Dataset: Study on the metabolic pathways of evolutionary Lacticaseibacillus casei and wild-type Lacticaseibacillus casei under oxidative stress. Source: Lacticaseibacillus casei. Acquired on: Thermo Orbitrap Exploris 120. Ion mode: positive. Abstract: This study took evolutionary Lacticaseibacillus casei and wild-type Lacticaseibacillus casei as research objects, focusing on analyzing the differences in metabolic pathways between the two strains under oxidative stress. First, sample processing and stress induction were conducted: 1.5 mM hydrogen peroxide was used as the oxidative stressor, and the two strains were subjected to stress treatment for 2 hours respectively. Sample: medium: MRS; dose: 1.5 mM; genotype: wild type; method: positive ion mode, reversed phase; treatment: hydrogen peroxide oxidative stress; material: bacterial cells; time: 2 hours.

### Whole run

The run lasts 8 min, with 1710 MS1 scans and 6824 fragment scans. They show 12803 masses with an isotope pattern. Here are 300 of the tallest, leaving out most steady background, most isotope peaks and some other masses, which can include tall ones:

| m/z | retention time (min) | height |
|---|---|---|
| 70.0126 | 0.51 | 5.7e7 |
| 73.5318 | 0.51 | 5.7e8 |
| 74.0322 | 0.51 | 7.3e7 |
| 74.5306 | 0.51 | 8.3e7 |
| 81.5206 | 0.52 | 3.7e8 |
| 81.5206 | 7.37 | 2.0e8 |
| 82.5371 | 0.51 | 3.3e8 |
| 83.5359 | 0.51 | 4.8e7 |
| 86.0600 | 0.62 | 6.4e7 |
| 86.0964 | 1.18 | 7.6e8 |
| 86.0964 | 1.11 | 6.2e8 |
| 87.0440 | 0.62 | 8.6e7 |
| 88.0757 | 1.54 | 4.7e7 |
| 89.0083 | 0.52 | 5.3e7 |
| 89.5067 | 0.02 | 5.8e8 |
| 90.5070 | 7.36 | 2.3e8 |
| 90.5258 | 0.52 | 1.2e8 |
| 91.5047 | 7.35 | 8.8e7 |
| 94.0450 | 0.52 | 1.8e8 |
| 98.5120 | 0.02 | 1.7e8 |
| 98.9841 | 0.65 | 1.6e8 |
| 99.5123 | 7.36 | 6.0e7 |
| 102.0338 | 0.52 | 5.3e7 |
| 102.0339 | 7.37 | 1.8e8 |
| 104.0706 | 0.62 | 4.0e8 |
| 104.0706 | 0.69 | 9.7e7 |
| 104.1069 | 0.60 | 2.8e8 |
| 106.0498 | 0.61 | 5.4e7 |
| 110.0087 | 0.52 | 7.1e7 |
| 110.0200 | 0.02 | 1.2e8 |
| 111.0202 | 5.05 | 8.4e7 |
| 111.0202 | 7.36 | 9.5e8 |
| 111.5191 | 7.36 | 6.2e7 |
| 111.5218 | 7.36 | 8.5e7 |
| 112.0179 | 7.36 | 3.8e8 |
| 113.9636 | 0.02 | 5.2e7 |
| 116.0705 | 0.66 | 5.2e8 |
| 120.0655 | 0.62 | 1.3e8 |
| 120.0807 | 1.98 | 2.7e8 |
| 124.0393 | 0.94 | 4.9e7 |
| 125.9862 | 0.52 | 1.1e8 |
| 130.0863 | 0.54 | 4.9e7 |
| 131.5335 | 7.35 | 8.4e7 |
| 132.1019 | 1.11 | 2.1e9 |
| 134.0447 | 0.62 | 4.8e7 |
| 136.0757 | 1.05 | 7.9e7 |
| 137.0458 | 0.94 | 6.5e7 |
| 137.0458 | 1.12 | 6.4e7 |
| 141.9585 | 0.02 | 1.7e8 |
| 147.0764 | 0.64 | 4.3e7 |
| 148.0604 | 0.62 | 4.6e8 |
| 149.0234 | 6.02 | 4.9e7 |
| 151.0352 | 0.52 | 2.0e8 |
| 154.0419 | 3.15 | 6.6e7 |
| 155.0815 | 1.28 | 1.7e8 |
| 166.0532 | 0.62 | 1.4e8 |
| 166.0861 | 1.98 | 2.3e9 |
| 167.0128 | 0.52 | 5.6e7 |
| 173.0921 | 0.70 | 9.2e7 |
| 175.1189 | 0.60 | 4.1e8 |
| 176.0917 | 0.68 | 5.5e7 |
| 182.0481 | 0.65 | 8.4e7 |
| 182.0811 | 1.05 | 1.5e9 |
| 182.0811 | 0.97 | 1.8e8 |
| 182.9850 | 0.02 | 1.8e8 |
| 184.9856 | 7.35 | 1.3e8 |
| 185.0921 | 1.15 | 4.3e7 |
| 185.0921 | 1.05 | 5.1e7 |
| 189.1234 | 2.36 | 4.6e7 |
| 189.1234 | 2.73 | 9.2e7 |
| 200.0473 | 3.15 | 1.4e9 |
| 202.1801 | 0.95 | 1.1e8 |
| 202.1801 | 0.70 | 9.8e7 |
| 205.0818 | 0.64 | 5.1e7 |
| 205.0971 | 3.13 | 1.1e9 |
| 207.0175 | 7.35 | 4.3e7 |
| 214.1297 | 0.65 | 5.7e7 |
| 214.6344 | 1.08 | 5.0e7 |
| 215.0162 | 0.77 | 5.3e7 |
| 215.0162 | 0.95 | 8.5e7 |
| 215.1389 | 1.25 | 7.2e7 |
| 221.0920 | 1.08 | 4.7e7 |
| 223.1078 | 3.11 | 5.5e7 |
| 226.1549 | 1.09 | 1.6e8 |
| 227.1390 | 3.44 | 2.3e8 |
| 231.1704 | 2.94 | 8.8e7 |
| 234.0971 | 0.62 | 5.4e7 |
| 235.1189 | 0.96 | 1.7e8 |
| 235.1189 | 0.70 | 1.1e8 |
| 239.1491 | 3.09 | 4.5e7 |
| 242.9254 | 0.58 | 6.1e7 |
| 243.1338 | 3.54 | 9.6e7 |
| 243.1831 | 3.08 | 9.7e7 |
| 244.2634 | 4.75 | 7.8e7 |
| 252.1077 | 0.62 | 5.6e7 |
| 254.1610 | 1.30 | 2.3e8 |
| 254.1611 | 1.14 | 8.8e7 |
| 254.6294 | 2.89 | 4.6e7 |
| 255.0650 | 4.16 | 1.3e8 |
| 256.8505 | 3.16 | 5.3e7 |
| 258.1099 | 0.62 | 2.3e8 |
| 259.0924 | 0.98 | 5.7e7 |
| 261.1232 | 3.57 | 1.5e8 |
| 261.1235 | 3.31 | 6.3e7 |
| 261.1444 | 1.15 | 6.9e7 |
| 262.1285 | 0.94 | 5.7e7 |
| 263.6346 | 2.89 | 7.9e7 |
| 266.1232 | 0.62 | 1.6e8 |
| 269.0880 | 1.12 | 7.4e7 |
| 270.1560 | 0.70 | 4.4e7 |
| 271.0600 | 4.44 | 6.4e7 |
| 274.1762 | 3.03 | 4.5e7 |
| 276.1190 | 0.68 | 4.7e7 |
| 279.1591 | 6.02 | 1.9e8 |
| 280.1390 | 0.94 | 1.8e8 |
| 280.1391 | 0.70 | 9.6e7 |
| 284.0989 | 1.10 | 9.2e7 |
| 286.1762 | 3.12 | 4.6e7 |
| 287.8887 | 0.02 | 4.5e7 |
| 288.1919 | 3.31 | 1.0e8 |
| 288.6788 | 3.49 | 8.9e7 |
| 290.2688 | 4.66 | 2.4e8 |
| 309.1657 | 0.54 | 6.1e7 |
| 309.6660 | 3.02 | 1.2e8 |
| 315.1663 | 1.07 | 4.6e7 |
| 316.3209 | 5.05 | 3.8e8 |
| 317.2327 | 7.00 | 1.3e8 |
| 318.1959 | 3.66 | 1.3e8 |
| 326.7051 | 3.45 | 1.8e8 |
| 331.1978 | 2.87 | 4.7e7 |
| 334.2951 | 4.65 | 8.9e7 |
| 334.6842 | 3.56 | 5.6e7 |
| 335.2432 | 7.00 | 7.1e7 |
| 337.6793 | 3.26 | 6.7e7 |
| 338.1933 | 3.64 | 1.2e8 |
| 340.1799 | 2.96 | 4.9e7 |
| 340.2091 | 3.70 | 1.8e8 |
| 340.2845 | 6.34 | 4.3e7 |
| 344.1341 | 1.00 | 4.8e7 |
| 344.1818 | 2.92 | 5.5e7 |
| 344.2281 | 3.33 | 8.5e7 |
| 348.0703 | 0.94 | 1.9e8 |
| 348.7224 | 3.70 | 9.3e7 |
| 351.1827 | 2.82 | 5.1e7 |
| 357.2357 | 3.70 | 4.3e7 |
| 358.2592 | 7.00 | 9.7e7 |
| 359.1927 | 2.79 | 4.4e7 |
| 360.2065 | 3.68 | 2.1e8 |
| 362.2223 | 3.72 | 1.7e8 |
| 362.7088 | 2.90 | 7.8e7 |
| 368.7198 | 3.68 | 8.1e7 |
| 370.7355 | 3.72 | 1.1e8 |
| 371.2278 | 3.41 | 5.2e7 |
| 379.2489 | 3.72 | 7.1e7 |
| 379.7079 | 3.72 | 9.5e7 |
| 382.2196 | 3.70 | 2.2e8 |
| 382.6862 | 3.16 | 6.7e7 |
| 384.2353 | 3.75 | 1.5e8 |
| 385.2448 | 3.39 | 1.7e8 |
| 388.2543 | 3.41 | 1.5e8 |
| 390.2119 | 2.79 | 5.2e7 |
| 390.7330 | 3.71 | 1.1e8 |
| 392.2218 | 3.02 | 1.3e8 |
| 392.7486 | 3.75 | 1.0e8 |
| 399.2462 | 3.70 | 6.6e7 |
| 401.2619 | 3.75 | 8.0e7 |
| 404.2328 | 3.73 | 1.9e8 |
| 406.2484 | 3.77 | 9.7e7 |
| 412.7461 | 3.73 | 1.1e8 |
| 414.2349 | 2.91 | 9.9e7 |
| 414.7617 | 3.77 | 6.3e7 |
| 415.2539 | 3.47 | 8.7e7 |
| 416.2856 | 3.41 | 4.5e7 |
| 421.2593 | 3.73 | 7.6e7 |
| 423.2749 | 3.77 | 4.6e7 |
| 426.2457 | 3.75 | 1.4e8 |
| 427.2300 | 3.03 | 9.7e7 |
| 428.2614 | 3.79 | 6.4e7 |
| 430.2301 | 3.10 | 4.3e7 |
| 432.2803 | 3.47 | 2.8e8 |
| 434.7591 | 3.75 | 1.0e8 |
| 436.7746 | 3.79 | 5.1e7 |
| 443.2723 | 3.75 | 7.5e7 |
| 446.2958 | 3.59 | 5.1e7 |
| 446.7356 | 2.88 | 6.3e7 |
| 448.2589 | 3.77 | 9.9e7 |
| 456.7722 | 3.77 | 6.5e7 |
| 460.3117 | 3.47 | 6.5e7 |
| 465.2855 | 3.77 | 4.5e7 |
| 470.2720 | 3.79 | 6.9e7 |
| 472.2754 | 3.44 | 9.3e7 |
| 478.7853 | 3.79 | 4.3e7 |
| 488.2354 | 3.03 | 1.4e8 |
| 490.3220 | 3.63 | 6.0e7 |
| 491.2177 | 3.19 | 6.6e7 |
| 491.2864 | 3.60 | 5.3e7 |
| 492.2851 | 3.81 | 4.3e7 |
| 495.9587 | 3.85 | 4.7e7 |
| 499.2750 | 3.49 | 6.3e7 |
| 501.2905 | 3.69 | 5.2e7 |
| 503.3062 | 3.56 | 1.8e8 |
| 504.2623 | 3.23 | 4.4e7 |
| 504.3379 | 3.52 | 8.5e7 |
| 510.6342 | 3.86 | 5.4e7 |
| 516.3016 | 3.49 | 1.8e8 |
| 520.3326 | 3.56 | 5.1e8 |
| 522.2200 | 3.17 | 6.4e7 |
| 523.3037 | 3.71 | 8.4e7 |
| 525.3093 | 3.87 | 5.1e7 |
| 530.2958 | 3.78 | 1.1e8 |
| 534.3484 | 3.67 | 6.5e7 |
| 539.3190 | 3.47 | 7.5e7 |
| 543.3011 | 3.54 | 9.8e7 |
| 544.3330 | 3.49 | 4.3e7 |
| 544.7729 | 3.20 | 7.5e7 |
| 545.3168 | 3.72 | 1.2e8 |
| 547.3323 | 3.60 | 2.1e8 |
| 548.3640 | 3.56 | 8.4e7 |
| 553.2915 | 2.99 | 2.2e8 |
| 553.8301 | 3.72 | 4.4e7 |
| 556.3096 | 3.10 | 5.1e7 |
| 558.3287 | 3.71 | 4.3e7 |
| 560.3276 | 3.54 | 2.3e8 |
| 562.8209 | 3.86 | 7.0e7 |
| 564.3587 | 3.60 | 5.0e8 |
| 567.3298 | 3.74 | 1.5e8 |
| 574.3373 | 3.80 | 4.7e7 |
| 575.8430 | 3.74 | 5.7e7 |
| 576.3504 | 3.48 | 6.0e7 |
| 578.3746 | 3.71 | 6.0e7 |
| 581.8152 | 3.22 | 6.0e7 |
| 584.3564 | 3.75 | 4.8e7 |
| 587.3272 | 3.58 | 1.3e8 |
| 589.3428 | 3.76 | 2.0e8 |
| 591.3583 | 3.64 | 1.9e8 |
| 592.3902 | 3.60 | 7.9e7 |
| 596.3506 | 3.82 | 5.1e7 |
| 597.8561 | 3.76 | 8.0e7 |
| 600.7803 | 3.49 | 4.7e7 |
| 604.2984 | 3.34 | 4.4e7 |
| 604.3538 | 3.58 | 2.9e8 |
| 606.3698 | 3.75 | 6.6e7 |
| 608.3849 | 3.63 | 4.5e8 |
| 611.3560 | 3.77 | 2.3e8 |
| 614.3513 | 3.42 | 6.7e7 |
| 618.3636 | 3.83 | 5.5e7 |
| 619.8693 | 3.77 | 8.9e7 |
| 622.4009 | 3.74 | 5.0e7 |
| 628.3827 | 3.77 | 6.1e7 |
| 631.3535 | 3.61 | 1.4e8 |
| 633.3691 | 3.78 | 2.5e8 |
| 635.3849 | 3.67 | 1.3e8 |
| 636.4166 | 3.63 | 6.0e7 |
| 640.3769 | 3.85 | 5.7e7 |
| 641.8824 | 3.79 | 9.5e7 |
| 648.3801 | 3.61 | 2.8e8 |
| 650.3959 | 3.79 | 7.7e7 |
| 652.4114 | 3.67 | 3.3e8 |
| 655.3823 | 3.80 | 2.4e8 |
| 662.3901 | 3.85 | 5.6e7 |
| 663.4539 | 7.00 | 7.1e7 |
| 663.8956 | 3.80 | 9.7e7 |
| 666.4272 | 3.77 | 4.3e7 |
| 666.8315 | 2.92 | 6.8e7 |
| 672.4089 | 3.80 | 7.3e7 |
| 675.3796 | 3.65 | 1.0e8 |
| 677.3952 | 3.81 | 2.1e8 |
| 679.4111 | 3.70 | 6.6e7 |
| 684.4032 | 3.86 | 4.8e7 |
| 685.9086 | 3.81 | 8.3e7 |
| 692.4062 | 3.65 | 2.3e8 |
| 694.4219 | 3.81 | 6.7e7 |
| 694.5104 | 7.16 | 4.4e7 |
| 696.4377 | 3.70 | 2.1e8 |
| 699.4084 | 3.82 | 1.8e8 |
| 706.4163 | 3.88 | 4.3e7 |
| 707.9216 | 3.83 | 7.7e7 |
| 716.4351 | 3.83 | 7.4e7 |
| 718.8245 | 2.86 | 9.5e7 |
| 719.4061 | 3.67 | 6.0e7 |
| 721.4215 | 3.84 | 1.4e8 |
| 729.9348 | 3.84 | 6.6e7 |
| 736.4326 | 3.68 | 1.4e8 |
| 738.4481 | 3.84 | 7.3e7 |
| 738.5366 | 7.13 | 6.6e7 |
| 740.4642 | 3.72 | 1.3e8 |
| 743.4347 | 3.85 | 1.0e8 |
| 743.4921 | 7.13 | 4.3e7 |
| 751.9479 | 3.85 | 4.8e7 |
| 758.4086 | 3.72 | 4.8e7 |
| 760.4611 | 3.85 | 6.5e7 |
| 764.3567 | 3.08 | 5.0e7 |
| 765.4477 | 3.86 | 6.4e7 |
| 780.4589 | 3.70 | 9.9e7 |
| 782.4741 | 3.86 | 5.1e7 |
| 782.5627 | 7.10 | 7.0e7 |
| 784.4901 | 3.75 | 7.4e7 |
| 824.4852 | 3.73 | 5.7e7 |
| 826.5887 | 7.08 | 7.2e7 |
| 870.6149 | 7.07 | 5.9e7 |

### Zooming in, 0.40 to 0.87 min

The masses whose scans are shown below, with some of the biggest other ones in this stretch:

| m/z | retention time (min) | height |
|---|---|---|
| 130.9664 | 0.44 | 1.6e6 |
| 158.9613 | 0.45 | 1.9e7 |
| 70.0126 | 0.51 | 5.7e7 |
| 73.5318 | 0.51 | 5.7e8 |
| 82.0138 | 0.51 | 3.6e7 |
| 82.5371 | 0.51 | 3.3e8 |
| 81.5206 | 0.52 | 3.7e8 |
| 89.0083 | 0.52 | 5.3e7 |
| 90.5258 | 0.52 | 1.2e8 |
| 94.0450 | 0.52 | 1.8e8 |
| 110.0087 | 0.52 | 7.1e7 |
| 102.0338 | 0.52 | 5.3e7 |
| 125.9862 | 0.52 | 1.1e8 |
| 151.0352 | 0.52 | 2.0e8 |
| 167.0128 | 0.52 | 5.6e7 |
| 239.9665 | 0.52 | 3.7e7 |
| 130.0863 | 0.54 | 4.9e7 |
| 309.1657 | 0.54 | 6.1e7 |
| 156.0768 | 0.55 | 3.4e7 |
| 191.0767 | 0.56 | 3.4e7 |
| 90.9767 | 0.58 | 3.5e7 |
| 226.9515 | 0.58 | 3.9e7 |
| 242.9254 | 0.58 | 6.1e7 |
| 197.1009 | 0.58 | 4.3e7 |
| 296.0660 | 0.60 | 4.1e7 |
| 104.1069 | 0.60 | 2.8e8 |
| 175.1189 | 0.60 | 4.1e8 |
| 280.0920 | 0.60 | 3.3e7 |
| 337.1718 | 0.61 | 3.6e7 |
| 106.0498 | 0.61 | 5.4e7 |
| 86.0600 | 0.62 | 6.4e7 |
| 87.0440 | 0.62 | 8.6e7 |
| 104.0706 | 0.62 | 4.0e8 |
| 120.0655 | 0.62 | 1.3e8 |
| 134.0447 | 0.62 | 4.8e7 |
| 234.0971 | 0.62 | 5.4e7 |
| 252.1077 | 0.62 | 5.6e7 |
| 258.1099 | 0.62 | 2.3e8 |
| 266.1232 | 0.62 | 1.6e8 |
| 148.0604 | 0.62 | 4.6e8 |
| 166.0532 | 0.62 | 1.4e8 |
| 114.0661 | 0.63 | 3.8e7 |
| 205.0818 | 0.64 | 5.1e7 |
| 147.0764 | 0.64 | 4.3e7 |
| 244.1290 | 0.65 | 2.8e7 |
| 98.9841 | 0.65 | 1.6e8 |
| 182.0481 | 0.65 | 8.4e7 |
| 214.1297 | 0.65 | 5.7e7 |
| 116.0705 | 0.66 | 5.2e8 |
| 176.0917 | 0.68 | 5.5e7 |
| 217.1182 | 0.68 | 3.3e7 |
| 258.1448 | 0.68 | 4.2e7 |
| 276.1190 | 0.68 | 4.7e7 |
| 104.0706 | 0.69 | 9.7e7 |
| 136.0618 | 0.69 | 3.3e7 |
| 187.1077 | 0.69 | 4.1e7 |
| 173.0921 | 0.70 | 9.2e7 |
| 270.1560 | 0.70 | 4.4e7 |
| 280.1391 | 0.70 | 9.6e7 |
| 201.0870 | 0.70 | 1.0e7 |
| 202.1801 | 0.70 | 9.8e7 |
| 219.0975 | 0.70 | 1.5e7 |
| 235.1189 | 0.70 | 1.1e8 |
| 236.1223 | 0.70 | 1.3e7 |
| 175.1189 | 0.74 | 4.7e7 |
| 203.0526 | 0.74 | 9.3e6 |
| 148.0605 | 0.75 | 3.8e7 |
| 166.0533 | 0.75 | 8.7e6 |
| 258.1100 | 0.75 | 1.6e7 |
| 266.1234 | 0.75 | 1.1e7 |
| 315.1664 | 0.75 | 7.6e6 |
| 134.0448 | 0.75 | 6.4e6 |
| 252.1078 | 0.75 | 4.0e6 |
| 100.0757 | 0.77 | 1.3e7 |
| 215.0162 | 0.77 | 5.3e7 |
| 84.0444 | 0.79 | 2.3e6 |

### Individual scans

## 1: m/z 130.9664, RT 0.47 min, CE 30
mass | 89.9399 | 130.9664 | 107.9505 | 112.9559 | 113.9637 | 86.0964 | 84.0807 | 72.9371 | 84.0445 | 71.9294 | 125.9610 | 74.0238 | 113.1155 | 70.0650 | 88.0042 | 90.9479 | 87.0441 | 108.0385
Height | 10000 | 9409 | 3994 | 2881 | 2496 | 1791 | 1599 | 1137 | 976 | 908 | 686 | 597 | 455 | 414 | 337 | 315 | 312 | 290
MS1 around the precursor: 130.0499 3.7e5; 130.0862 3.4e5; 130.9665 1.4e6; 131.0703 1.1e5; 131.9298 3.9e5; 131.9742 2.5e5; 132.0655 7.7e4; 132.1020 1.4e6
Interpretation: Probably not a sample metabolite as such: iron adduct ion, FeC2H5NO2+. Estimated probability 0.97.

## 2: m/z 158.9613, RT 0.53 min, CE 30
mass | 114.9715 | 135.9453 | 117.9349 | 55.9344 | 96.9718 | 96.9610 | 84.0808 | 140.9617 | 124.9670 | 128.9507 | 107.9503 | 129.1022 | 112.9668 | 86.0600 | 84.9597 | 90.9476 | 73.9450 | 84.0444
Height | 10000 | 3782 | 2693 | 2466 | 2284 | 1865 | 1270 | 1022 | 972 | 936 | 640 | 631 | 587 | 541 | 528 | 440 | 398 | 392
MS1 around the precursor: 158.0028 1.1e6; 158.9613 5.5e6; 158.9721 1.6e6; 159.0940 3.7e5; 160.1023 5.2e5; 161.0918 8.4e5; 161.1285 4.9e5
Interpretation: Reads as salt cluster ion. Estimated probability 0.80.

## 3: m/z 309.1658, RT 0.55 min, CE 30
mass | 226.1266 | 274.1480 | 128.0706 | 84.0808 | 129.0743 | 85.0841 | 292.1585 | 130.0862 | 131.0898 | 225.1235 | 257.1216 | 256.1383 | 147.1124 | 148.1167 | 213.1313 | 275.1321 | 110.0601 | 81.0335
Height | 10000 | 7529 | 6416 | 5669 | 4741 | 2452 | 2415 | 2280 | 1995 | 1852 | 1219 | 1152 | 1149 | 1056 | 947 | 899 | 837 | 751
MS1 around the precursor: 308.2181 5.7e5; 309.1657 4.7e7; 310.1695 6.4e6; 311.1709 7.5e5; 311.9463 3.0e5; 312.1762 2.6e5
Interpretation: Ion formula C12H25N2O7+; adduct and structure open.

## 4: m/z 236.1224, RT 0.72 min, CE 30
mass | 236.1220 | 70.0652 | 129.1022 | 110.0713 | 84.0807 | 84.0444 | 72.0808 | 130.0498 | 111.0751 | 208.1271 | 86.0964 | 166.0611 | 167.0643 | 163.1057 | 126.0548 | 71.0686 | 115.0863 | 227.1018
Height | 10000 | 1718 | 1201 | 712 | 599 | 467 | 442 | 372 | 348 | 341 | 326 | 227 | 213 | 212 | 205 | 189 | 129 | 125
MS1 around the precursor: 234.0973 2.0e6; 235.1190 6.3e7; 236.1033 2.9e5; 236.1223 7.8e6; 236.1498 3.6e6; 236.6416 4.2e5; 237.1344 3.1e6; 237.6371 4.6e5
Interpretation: Tentatively Cyclo(his-pro), O=C1C(Cc2cnc[nH]2)N=C(O)C2CCCN12 (C11H14N4O2, [M+H]+). What was isolated is the M+1 isotope of that ion. Estimated probability 0.53.

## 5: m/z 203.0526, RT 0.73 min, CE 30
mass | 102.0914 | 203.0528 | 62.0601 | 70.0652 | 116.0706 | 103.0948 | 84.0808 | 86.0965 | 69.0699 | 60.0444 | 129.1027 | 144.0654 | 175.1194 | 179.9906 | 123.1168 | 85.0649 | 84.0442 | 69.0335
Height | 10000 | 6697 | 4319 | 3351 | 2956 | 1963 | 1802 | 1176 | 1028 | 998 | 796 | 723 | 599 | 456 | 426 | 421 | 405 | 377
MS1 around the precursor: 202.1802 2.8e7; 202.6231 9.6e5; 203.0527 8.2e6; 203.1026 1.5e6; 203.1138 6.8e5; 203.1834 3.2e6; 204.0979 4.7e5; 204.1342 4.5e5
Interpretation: Small ions: 60.0444 C2H6NO+. No formula scored well. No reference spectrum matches.

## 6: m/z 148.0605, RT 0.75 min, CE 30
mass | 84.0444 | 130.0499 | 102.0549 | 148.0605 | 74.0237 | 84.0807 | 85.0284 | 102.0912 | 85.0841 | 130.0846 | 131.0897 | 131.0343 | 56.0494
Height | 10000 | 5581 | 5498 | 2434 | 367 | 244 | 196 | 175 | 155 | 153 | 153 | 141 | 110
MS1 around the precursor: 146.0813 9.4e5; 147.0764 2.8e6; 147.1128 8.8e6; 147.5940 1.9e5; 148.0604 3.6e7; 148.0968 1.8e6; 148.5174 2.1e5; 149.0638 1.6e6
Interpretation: [M+H]+ of glutamic acid (C5H9NO4); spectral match. NC(CCC(=O)O)C(=O)O. Class: Organic acids and derivatives > Carboxylic acids and derivatives.
Assigned peaks: 56.0494: C3H6N+ | 84.0444: C4H6NO+ | 85.0284: C4H5O2+ | 102.0549: C4H8NO2+ | 130.0499: C5H8NO3+ | 131.0343: C5H7O4+ | 148.0605: C5H10NO4+ precursor

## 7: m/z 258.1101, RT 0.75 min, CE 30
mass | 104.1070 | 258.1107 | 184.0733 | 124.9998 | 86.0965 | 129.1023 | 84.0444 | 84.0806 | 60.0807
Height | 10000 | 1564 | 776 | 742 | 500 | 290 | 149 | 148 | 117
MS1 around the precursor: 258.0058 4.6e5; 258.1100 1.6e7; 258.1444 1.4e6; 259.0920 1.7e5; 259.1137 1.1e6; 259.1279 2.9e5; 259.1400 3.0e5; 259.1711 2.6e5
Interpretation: Putatively Glycero-3-phosphocholine (C8H20NO6P, [M+H]+): P(=O)([O-])(OCC[N+](C)(C)C)OCC(O)CO. Class: Lipids and lipid-like molecules > Glycerophospholipids.
Assigned peaks: 60.0807: C3H10N+ | 86.0965: C5H12N+ | 104.1070: C5H14NO+ | 124.9998: C2H6O4P+ | 184.0733: C5H15NO4P+ | 258.1107: C8H21NO6P+ precursor

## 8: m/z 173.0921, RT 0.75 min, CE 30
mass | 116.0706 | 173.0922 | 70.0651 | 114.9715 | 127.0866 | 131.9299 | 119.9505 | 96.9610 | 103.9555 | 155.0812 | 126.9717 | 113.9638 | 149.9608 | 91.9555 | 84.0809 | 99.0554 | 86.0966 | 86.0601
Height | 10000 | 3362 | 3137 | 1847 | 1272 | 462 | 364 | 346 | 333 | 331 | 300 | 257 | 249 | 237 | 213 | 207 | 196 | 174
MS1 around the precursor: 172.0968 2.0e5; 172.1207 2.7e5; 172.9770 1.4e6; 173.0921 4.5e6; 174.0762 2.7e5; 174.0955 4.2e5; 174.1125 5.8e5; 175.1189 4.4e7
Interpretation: Ion formula C7H13N2O3+; adduct and structure open. Estimated probability 1.00. Class: Carboxylic acids and derivatives. Possibly formed in the source.
Assigned peaks: 70.0651: C4H8N+ | 116.0706: C5H10NO2+ | 127.0866: C6H11N2O+ | 173.0922: C7H13N2O3+ precursor

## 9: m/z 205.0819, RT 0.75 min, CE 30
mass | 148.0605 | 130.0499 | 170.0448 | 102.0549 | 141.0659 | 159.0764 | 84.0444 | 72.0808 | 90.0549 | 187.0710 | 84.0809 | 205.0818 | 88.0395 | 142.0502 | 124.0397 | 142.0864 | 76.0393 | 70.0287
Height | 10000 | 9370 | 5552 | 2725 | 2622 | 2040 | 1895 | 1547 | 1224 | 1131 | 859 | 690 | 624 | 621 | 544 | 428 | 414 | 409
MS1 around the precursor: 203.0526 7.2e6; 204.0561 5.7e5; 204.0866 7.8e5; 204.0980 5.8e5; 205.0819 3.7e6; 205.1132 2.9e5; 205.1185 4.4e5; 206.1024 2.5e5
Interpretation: Likely glycyl-glutamate, NCC(=O)NC(CCC(=O)O)C(=O)O or a close isomer (C7H12N2O5, [M+H]+). Estimated probability 0.74. Class: Carboxylic acids and derivatives.
Assigned peaks: 70.0287: C3H4NO+ | 72.0808: C4H10N+ | 76.0393: C2H6NO2+ | 84.0444: C4H6NO+ | 84.0809: C5H10N+ | 88.0395: C3H6NO2+ | 90.0549: C3H8NO2+ | 102.0549: C4H8NO2+ | 124.0397: C6H6NO2+ | 130.0499: C5H8NO3+ | 141.0659: C6H9N2O2+ | 142.0502: C6H8NO3+ | 148.0605: C5H10NO4+ | 159.0764: C6H11N2O3+ | 170.0448: C7H8NO4+ | 187.0710: C7H11N2O4+ | 205.0818: C7H13N2O5+ precursor

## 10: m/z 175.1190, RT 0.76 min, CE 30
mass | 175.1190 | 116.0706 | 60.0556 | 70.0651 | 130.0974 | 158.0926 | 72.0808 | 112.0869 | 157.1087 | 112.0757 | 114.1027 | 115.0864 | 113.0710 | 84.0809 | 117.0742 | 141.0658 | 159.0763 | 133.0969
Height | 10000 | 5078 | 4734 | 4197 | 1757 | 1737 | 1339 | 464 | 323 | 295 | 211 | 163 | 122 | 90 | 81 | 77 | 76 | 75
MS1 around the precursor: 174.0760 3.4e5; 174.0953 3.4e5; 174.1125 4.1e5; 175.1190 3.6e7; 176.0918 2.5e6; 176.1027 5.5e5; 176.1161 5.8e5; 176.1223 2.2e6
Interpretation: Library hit: Arginine; C6H14N4O2; [M+H]+; N=C(N)NCCCC(N)C(=O)O. (Carboxylic acids and derivatives).
Assigned peaks: 70.0651: C4H8N+ | 72.0808: C4H10N+ | 112.0869: C5H10N3+ | 113.0710: C5H9N2O+ | 114.1027: C5H12N3+ | 115.0864: C5H11N2O+ | 116.0706: C5H10NO2+ | 130.0974: C5H12N3O+ | 157.1087: C6H13N4O+ | 158.0926: C6H12N3O2+ | 175.1190: C6H15N4O2+ precursor

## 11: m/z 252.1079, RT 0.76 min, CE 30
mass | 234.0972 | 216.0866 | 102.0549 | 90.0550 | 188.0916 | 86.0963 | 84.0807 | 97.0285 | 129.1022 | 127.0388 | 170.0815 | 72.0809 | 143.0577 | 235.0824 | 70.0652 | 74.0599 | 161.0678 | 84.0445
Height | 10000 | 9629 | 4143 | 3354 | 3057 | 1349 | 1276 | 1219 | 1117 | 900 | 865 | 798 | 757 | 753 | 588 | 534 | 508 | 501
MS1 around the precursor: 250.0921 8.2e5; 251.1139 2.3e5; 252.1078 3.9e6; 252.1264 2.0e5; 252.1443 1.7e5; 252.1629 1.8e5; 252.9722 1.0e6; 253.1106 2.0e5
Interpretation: Ion C9H18NO7+, likely [M+H]+ of C9H17NO7; structure open. Estimated probability 0.96. Class: Carboxylic acids and derivatives.
Assigned peaks: 70.0652: C4H8N+ | 72.0809: C4H10N+ | 74.0599: C3H8NO+ | 84.0445: C4H6NO+ | 84.0807: C5H10N+ | 86.0963: C5H12N+ | 90.0550: C3H8NO2+ | 97.0285: C5H5O2+ | 102.0549: C4H8NO2+ | 127.0388: C6H7O3+ | 170.0815: C8H12NO3+ | 188.0916: C8H14NO4+ | 216.0866: C9H14NO5+ | 234.0972: C9H16NO6+
Candidates for C9H17NO7 [M+H]+, with the chance of each: N-(1-Deoxy-1-fructosyl)alanine, CC(NCC1(O)OC(CO)C(O)C1O)C(=O)O 0.17 | N-(1-deoxy-fructopyranos-1-yl)-alanine betaine, CC(NCC1(O)OCC(O)C(O)C1O)C(=O)O 0.11 | CC(NCC(=O)C(O)C(O)C(O)CO)C(=O)O 0.06 | CC(NC(C=O)C(O)C(O)C(O)CO)C(=O)O 0.04 | CC(NC1(CO)OCC(O)C(O)C1O)C(=O)O 0.04 | something else 0.58

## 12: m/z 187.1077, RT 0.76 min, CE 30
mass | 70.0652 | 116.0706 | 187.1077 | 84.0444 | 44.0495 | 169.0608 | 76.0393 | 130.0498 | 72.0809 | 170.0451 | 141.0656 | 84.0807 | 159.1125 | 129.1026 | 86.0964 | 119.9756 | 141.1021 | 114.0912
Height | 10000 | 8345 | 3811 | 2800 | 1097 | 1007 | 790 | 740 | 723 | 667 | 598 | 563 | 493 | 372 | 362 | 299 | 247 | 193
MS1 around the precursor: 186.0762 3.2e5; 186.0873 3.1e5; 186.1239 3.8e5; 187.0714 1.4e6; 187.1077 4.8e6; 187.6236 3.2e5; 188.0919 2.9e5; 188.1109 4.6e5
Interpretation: Ion formula C8H15N2O3+; adduct and structure open. Estimated probability 1.00. Class: Carboxylic acids and derivatives.
Assigned peaks: 44.0495: C2H6N+ | 70.0652: C4H8N+ | 72.0809: C4H10N+ | 76.0393: C2H6NO2+ | 84.0444: C4H6NO+ | 84.0807: C5H10N+ | 116.0706: C5H10NO2+ | 130.0498: C5H8NO3+ | 141.0656: C6H9N2O2+ | 159.1125: C7H15N2O2+ | 187.1077: C8H15N2O3+ precursor

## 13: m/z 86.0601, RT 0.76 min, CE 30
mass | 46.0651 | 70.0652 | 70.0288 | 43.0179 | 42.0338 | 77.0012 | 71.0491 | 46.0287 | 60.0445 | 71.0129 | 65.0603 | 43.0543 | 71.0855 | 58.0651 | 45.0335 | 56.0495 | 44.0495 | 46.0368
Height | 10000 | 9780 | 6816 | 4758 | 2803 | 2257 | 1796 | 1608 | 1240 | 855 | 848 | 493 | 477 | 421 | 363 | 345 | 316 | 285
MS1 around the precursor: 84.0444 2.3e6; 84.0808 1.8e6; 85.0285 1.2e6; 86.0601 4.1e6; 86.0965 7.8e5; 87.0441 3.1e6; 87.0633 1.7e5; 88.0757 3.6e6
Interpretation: Ion formula C4H8NO+; adduct and structure open. Possibly formed in the source. Estimated probability 0.95.
Assigned peaks: 42.0338: C2H4N+ | 43.0179: C2H3O+ | 43.0543: C3H7+ | 46.0287: CH4NO+ | 58.0651: C3H8N+ | 60.0445: C2H6NO+ | 70.0288: C3H4NO+

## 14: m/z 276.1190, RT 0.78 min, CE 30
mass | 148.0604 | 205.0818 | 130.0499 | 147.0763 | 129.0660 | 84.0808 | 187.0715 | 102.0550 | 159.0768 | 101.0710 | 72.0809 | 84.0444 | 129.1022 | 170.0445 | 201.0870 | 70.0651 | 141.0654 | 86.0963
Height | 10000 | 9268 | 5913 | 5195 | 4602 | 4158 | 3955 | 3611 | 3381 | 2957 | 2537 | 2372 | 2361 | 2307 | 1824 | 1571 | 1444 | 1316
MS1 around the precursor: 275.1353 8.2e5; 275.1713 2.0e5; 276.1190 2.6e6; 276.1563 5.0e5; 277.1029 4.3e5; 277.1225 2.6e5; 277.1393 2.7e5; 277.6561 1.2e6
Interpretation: Ion formula C10H18N3O6+; adduct and structure open. Estimated probability 1.00.
Assigned peaks: 70.0651: C4H8N+ | 72.0809: C4H10N+ | 84.0444: C4H6NO+ | 84.0808: C5H10N+ | 86.0963: C5H12N+ | 101.0710: C4H9N2O+ | 102.0550: C4H8NO2+ | 129.0660: C5H9N2O2+ | 129.1022: C6H13N2O+ | 130.0499: C5H8NO3+ | 141.0654: C6H9N2O2+ | 147.0763: C5H11N2O3+ | 148.0604: C5H10NO4+ | 159.0768: C6H11N2O3+ | 170.0445: C7H8NO4+ | 187.0715: C7H11N2O4+ | 201.0870: C8H13N2O4+ | 205.0818: C7H13N2O5+

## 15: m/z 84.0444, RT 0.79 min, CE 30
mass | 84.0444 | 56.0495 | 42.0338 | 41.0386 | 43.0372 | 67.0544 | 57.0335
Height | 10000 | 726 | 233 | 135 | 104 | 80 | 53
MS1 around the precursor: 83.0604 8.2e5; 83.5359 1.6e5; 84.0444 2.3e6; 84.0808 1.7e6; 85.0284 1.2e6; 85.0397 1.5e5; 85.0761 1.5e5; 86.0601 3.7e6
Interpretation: Ion formula C4H6NO+; adduct and structure open. Possibly formed in the source. Estimated probability 1.00.
Assigned peaks: 41.0386: C3H5+ | 42.0338: C2H4N+ | 56.0495: C3H6N+ | 57.0335: C3H5O+ | 84.0444: C4H6NO+ precursor

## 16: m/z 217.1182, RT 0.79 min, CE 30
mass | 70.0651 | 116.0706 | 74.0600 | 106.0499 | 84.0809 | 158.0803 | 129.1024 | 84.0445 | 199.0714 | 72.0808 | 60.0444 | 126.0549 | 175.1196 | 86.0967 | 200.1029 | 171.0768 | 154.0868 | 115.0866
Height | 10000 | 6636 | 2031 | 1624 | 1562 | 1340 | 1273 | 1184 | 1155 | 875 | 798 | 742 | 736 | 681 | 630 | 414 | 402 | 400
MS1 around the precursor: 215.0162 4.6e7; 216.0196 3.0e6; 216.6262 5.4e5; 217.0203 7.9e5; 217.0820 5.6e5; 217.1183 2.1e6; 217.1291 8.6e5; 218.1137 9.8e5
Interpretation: Ion C9H17N2O4+, likely [M+H]+ of C9H16N2O4; structure open. Estimated probability 0.97. Class: Carboxylic acids and derivatives.
Assigned peaks: 60.0444: C2H6NO+ | 70.0651: C4H8N+ | 72.0808: C4H10N+ | 74.0600: C3H8NO+ | 84.0445: C4H6NO+ | 84.0809: C5H10N+ | 86.0967: C5H12N+ | 106.0499: C3H8NO3+ | 115.0866: C5H11N2O+ | 116.0706: C5H10NO2+ | 126.0549: C6H8NO2+ | 129.1024: C6H13N2O+ | 154.0868: C8H12NO2+ | 158.0803: C7H12NO3+ | 171.0768: C7H11N2O3+

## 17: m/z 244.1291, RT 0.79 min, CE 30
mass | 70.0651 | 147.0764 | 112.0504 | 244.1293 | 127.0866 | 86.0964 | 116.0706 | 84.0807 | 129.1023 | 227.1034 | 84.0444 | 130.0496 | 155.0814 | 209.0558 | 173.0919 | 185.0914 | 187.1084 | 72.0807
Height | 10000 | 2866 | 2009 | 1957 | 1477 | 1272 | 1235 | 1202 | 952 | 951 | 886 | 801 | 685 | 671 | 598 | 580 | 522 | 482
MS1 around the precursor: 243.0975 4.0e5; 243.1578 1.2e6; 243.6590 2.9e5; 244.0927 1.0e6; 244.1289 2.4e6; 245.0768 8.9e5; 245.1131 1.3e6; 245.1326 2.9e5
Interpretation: Ion C10H18N3O4+, likely [M+H]+ of C10H17N3O4; structure open. Estimated probability 0.97.
Assigned peaks: 70.0651: C4H8N+ | 72.0807: C4H10N+ | 84.0444: C4H6NO+ | 84.0807: C5H10N+ | 86.0964: C5H12N+ | 112.0504: C4H6N3O+ | 116.0706: C5H10NO2+ | 127.0866: C6H11N2O+ | 129.1023: C6H13N2O+ | 130.0496: C5H8NO3+ | 147.0764: C5H11N2O3+ | 155.0814: C7H11N2O2+ | 173.0919: C7H13N2O3+ | 185.0914: C8H13N2O3+ | 187.1084: C8H15N2O3+ | 227.1034: C10H15N2O4+ | 244.1293: C10H18N3O4+ precursor
Candidates for C10H17N3O4 [M+H]+, with the chance of each: Pro-Gln, NC(=O)CCC(NC(=O)C1CCCN1)C(=O)O 0.40 | something else 0.60

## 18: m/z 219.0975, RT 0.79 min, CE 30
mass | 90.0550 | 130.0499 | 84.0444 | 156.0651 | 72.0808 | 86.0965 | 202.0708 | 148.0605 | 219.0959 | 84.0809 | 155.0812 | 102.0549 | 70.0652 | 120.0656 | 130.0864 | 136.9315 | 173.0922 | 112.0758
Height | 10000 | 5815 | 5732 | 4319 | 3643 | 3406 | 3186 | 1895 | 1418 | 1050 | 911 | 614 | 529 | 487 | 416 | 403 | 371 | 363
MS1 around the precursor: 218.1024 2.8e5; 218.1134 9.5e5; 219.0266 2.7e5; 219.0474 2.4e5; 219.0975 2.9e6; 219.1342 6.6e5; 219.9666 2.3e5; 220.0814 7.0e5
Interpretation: Tentatively CC(NC(=O)CCC(N)C(=O)O)C(=O)O (C8H14N2O5, [M+H]+). Estimated probability 0.63. Class: Carboxylic acids and derivatives.
Assigned peaks: 70.0652: C4H8N+ | 72.0808: C4H10N+ | 84.0444: C4H6NO+ | 84.0809: C5H10N+ | 86.0965: C5H12N+ | 90.0550: C3H8NO2+ | 102.0549: C4H8NO2+ | 120.0656: C4H10NO3+ | 130.0499: C5H8NO3+ | 130.0864: C6H12NO2+ | 148.0605: C5H10NO4+ | 155.0812: C7H11N2O2+ | 156.0651: C7H10NO3+ | 202.0708: C8H12NO5+ | 219.0959: C8H15N2O5+ precursor
Candidates for C8H14N2O5 [M+H]+, with the chance of each: CC(NC(=O)CCC(N)C(=O)O)C(=O)O 0.63 | something else 0.37

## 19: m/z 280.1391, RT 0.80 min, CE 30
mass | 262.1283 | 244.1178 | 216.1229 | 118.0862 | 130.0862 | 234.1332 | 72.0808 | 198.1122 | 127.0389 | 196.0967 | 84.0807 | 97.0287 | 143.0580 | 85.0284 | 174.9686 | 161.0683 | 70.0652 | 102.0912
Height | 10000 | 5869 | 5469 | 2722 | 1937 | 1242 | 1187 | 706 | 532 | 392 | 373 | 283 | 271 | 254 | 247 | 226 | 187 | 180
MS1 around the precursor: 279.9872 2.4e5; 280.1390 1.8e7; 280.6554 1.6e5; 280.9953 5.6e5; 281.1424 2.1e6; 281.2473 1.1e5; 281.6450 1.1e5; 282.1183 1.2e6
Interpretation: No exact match. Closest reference: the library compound, CC(C)CC(NC(C=O)C(O)C(O)C(O)CO)C(=O)O ([M+H]+ 294.1547), shifted by -14.0157 (-CH2). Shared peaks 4, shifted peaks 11. Ion C11H22NO7+, neutral C11H21NO7. Most simply one CH2 fewer (demethylated form or lower homolog), position undetermined. The formula is firmer than the structure.
Assigned peaks: 72.0808: C4H10N+ | 85.0284: C4H5O2+ | 97.0287: C5H5O2+ | 118.0862: C5H12NO2+ | 127.0389: C6H7O3+ | 196.0967: C10H14NO3+ | 198.1122: C10H16NO3+ | 216.1229: C10H18NO4+ | 234.1332: C10H20NO5+ | 244.1178: C11H18NO5+ | 262.1283: C11H20NO6+

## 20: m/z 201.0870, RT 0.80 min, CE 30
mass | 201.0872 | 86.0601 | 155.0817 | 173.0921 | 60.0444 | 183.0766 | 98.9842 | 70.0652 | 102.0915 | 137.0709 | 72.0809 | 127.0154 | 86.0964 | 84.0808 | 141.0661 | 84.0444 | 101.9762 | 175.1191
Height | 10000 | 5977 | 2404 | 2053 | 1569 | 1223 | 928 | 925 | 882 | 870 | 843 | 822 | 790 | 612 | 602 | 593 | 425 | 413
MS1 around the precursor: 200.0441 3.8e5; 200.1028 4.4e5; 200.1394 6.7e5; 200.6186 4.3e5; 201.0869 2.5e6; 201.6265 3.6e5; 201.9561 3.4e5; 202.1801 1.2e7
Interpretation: Appears at about the same time as scan 18, and together they fit one molecule, C8H14N2O5, as [M+H]+ there and [M+H-H2O]+ here. That would make the ion C8H13N2O4+.
Assigned peaks: 60.0444: C2H6NO+ | 70.0652: C4H8N+ | 72.0809: C4H10N+ | 84.0444: C4H6NO+ | 84.0808: C5H10N+ | 86.0601: C4H8NO+ | 86.0964: C5H12N+ | 102.0915: C5H12NO+ | 137.0709: C7H9N2O+ | 141.0661: C6H9N2O2+ | 155.0817: C7H11N2O2+ | 173.0921: C7H13N2O3+ | 183.0766: C8H11N2O3+ | 201.0872: C8H13N2O4+ precursor

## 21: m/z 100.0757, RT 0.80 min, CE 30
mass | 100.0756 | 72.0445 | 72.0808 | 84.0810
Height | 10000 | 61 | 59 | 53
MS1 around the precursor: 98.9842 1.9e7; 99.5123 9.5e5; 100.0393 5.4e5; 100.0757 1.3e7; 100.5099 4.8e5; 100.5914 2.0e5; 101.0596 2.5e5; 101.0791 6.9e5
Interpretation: Ion formula C5H10NO+; adduct and structure open. Estimated probability 0.99.
Assigned peaks: 72.0445: C3H6NO+ | 72.0808: C4H10N+ | 100.0756: C5H10NO+ precursor
Candidates for C5H9NO [M+H]+, with the chance of each: 1,3,3-trimethylaziridin-2-one, CN1C(=O)C1(C)C 0.12 | 5-methyl-4-methylidene-1,2-oxazolidine, C=C1CNOC1C 0.05 | 4-ethyl-2,3-dihydro-1,3-oxazole, CCC1=COCN1 0.04 | something else 0.79

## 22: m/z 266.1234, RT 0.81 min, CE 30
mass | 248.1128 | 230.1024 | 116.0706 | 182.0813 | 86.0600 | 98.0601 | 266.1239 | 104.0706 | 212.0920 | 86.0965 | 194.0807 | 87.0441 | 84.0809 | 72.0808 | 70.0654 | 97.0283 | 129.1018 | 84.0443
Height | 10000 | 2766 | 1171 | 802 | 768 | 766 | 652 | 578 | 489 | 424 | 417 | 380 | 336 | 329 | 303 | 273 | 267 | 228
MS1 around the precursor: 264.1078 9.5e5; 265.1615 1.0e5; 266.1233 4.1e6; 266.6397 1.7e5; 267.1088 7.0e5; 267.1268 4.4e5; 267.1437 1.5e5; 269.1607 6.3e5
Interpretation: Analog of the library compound (O=CC(NCC(O)CO)C(O)C(O)C(O)CO); mass difference +12.0000, +C. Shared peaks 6, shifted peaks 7. Likely C10H19NO7, observed as [M+H]+. Treat the relationship as a lead only.
Assigned peaks: 84.0443: C4H6NO+ | 86.0600: C4H8NO+ | 97.0283: C5H5O2+ | 98.0601: C5H8NO+ | 104.0706: C4H10NO2+ | 116.0706: C5H10NO2+ | 182.0813: C9H12NO3+ | 194.0807: C10H12NO3+ | 212.0920: C10H14NO4+ | 230.1024: C10H16NO5+ | 248.1128: C10H18NO6+ | 266.1239: C10H20NO7+ precursor

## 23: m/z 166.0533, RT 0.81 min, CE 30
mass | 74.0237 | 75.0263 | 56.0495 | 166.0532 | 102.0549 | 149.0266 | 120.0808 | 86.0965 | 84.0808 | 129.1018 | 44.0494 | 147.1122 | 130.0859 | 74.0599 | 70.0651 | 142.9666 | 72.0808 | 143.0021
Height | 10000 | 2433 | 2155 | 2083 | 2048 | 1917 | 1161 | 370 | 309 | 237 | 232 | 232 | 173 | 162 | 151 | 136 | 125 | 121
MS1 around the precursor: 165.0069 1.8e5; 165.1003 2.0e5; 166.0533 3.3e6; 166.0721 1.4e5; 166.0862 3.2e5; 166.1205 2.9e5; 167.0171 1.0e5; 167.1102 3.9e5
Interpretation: Putatively Methionine sulfoxide (C5H11NO3S, [M+H]+): CS(=O)CCC(N)C(=O)O. Belongs to Organic acids and derivatives > Carboxylic acids and derivatives.
Assigned peaks: 56.0495: C3H6N+ | 74.0237: C2H4NO2+ | 74.0599: C3H8NO+ | 102.0549: C4H8NO2+ | 149.0266: C5H9O3S+ | 166.0532: C5H12NO3S+ precursor

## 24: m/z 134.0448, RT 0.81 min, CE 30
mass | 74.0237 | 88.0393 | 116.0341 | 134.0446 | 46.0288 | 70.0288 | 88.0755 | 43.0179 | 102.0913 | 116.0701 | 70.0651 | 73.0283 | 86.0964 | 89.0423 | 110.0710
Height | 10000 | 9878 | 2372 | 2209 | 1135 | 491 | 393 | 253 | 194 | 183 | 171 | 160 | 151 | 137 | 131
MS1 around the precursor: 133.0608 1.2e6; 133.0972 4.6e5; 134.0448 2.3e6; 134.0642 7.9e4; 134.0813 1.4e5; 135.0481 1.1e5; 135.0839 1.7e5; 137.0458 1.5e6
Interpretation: Level 2: Aspartic acid | C4H7NO4 | [M+H]+ | NC(CC(=O)O)C(=O)O. (Carboxylic acids and derivatives).
Assigned peaks: 43.0179: C2H3O+ | 46.0288: CH4NO+ | 70.0288: C3H4NO+ | 73.0283: C3H5O2+ | 74.0237: C2H4NO2+ | 88.0393: C3H6NO2+ | 116.0341: C4H6NO3+ | 134.0446: C4H8NO4+ precursor

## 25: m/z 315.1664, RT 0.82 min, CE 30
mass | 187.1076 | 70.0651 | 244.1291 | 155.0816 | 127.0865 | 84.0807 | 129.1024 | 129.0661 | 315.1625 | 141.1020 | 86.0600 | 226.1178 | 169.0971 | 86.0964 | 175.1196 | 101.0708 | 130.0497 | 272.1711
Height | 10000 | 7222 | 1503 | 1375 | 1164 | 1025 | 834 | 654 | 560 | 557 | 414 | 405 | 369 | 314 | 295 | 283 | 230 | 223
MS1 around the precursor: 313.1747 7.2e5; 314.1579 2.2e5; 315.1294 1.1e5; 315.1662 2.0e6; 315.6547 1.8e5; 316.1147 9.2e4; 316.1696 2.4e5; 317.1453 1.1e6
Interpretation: Ion C13H23N4O5+, likely [M+H]+ of C13H22N4O5; structure open. Estimated probability 0.96. Class: Polypeptides.
Assigned peaks: 70.0651: C4H8N+ | 84.0807: C5H10N+ | 86.0600: C4H8NO+ | 127.0865: C6H11N2O+ | 129.0661: C5H9N2O2+ | 129.1024: C6H13N2O+ | 141.1020: C7H13N2O+ | 155.0816: C7H11N2O2+ | 187.1076: C8H15N2O3+ | 226.1178: C10H16N3O3+ | 244.1291: C10H18N3O4+ | 315.1625: C13H23N4O5+ precursor
Candidates for C13H22N4O5 [M+H]+, with the chance of each: CC(N)C(=O)NCC(=O)N1CCCC1C(=O)NC(C)C(=O)O (in silico) 0.21 | something else 0.79

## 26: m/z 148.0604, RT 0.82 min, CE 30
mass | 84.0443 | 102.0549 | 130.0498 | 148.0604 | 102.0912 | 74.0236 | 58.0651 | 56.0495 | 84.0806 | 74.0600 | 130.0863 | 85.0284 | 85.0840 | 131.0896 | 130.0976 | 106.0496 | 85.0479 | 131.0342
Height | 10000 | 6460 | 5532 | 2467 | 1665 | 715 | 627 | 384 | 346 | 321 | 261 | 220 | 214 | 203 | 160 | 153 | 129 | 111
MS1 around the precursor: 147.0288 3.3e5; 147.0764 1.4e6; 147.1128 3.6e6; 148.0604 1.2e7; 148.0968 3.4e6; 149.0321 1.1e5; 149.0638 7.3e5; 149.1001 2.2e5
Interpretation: Neutral formula C5H9NO4 ([M+H]+); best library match glutamic acid, SMILES NC(CCC(=O)O)C(=O)O. Compound class: Organic acids and derivatives > Carboxylic acids and derivatives.
Assigned peaks: 56.0495: C3H6N+ | 84.0443: C4H6NO+ | 85.0284: C4H5O2+ | 102.0549: C4H8NO2+ | 130.0498: C5H8NO3+ | 131.0342: C5H7O4+ | 148.0604: C5H10NO4+ precursor

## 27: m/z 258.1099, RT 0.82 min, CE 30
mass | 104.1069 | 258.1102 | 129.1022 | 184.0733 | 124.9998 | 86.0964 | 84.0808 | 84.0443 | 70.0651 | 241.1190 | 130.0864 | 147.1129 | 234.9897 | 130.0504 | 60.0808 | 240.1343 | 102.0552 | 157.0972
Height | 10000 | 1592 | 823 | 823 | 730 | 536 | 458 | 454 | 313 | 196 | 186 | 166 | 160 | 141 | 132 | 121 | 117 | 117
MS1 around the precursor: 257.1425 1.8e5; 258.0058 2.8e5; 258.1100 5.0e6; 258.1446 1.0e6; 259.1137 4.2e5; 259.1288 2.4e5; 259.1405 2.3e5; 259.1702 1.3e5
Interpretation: Neutral formula C8H20NO6P ([M+H]+); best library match Glycero-3-phosphocholine, SMILES C[N+](C)(C)CCOP(=O)([O-])OCC(O)CO. Compound class: Lipids and lipid-like molecules / Glycerophospholipids.
Assigned peaks: 60.0808: C3H10N+ | 86.0964: C5H12N+ | 104.1069: C5H14NO+ | 124.9998: C2H6O4P+ | 184.0733: C5H15NO4P+ | 258.1102: C8H21NO6P+ precursor

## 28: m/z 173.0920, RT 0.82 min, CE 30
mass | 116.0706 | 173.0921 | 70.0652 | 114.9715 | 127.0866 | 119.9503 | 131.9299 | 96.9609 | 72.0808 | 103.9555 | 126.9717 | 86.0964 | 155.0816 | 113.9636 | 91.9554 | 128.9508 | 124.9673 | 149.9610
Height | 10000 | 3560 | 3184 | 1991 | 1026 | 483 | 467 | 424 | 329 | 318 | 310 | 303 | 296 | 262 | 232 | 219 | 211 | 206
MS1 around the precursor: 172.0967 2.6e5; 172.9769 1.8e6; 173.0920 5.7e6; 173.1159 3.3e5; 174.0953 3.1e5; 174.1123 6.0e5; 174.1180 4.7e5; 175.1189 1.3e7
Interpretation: Ion formula C7H13N2O3+; adduct and structure open. Estimated probability 1.00. Class: Carboxylic acids and derivatives. Possibly formed in the source.
Assigned peaks: 70.0652: C4H8N+ | 116.0706: C5H10NO2+ | 127.0866: C6H11N2O+ | 173.0921: C7H13N2O3+ precursor

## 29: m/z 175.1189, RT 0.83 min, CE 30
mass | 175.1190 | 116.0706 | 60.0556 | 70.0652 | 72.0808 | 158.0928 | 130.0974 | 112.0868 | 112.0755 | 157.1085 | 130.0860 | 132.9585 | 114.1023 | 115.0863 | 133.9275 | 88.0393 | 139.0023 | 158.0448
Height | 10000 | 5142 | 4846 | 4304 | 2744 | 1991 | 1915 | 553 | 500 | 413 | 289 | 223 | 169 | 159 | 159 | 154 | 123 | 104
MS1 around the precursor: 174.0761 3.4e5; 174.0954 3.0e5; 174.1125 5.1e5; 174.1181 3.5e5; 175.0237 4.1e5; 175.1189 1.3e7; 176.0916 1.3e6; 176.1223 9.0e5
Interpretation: Neutral formula C6H14N4O2 ([M+H]+); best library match Arginine, SMILES C(CCNC(=N)N)C(N)C(=O)O. (Carboxylic acids and derivatives).
Assigned peaks: 70.0652: C4H8N+ | 72.0808: C4H10N+ | 112.0868: C5H10N3+ | 114.1023: C5H12N3+ | 115.0863: C5H11N2O+ | 116.0706: C5H10NO2+ | 130.0974: C5H12N3O+ | 157.1085: C6H13N4O+ | 158.0928: C6H12N3O2+ | 175.1190: C6H15N4O2+ precursor

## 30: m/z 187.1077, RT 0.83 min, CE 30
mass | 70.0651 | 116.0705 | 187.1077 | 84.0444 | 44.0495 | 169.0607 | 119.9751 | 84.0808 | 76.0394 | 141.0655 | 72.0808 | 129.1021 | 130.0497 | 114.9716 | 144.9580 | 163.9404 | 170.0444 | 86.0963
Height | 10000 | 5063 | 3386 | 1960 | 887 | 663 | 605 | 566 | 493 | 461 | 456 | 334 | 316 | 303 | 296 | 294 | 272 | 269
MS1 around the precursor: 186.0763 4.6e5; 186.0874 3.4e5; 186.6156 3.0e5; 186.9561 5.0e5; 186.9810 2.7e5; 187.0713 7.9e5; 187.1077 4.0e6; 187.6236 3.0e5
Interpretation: Ion formula C8H15N2O3+; adduct and structure open. Estimated probability 1.00. Class: Carboxylic acids and derivatives.
Assigned peaks: 44.0495: C2H6N+ | 70.0651: C4H8N+ | 72.0808: C4H10N+ | 76.0394: C2H6NO2+ | 84.0444: C4H6NO+ | 84.0808: C5H10N+ | 116.0705: C5H10NO2+ | 141.0655: C6H9N2O2+ | 187.1077: C8H15N2O3+ precursor

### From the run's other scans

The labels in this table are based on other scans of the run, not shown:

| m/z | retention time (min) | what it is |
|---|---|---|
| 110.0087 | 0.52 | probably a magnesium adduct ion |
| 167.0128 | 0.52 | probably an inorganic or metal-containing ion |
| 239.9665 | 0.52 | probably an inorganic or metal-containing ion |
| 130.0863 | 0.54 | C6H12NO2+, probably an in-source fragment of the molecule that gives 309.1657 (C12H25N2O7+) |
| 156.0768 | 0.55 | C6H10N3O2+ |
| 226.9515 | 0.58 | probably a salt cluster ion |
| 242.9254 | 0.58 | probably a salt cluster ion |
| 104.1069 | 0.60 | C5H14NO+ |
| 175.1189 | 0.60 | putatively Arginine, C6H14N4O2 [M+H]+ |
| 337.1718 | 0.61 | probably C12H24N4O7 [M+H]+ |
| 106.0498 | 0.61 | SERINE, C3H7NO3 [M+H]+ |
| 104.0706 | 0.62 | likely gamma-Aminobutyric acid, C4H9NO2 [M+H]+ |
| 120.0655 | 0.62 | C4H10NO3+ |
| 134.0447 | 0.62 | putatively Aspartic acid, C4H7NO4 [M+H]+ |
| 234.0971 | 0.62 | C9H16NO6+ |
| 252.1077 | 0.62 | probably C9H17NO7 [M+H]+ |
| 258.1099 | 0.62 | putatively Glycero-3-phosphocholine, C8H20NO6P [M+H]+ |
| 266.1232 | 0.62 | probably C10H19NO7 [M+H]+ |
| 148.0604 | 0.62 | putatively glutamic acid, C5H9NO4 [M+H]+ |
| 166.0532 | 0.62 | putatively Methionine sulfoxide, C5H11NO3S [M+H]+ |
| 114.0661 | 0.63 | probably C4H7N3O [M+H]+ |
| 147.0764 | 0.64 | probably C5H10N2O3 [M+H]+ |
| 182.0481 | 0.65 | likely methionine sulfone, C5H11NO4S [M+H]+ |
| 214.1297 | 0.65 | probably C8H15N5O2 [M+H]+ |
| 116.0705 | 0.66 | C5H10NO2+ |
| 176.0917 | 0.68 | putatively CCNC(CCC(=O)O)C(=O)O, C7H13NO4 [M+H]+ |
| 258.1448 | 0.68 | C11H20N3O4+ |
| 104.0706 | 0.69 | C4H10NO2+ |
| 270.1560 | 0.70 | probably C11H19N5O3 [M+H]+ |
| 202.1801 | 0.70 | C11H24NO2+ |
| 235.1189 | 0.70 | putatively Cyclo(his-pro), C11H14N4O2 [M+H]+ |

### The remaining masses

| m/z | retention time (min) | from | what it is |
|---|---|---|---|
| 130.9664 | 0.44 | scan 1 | probably an iron adduct ion |
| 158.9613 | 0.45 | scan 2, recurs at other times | probably a salt cluster ion (perhaps background, or a peak's tail) |
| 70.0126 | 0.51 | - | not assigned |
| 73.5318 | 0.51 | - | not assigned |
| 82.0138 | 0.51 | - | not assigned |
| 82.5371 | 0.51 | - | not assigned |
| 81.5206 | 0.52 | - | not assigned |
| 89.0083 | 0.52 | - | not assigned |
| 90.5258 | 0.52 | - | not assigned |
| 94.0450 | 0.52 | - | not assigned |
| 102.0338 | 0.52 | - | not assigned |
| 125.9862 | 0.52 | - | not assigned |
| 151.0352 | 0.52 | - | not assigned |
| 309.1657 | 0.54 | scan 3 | probably C12H25N2O7+ |
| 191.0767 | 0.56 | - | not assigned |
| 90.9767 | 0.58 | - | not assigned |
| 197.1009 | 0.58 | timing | probably [M+Na]+ of the molecule that gives 175.1189 (putatively Arginine) |
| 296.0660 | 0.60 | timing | probably [M+K]+ of the molecule that gives 258.1099 (putatively Glycero-3-phosphocholine) |
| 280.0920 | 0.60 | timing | probably [M+Na]+ of the molecule that gives 258.1099 (putatively Glycero-3-phosphocholine) |
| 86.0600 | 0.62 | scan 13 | C4H8NO+ |
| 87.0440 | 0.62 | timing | probably [M+H-NH3]+ of the molecule that gives 104.0706 (likely gamma-Aminobutyric acid) |
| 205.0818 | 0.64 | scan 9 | likely glycyl-glutamate or an isomer, C7H12N2O5 [M+H]+ |
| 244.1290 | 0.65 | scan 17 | probably C10H17N3O4 [M+H]+ |
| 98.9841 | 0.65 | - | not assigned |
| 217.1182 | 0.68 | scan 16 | probably C9H16N2O4 [M+H]+ |
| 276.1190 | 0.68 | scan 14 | C10H18N3O6+ |
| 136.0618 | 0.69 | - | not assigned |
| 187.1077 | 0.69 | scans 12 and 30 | C8H15N2O3+ |
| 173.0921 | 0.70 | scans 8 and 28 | C7H13N2O3+ |
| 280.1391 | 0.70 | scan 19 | probably C11H21NO7 [M+H]+ |
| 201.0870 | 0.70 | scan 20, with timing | probably [M+H-H2O]+ of the molecule that gives 219.0975 (tentatively CC(NC(=O)CCC(N)C(=O)O)C(=O)O) |
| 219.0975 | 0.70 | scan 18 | tentatively CC(NC(=O)CCC(N)C(=O)O)C(=O)O, C8H14N2O5 [M+H]+ |
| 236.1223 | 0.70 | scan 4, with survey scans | probably an isotope peak of 235.1189 |
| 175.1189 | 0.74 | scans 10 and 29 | putatively Arginine, C6H14N4O2 [M+H]+ |
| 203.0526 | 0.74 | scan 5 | not assigned |
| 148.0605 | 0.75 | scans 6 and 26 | putatively glutamic acid, C5H9NO4 [M+H]+ |
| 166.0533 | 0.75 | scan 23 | putatively Methionine sulfoxide, C5H11NO3S [M+H]+ |
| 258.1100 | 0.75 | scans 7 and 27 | putatively Glycero-3-phosphocholine, C8H20NO6P [M+H]+ |
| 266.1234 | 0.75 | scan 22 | probably C10H19NO7 [M+H]+ |
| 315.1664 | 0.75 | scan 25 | probably C13H22N4O5 [M+H]+ |
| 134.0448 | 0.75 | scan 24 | putatively Aspartic acid, C4H7NO4 [M+H]+ |
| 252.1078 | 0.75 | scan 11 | probably C9H17NO7 [M+H]+ |
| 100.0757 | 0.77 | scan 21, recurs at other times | C5H10NO+ (perhaps background, or a peak's tail) |
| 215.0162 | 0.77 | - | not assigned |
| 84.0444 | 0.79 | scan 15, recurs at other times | C4H6NO+ (perhaps background, or a peak's tail) |

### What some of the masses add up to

- At 0.60 min, 2 masses probably come from one molecule, putatively Arginine (C6H14N4O2): 175.1189 [M+H]+ and 197.1009 [M+Na]+.
- At 0.62 min, 2 masses probably come from one molecule, likely gamma-Aminobutyric acid (C4H9NO2): 104.0706 [M+H]+ and 87.0440 [M+H-NH3]+.
- At 0.62 min, 3 masses probably come from one molecule, putatively Glycero-3-phosphocholine (C8H20NO6P): 258.1099 [M+H]+, 280.0920 [M+Na]+ and 296.0660 [M+K]+.
- At 0.70 min, 2 masses probably come from one molecule, tentatively CC(NC(=O)CCC(N)C(=O)O)C(=O)O (C8H14N2O5): 219.0975 [M+H]+ and 201.0870 [M+H-H2O]+.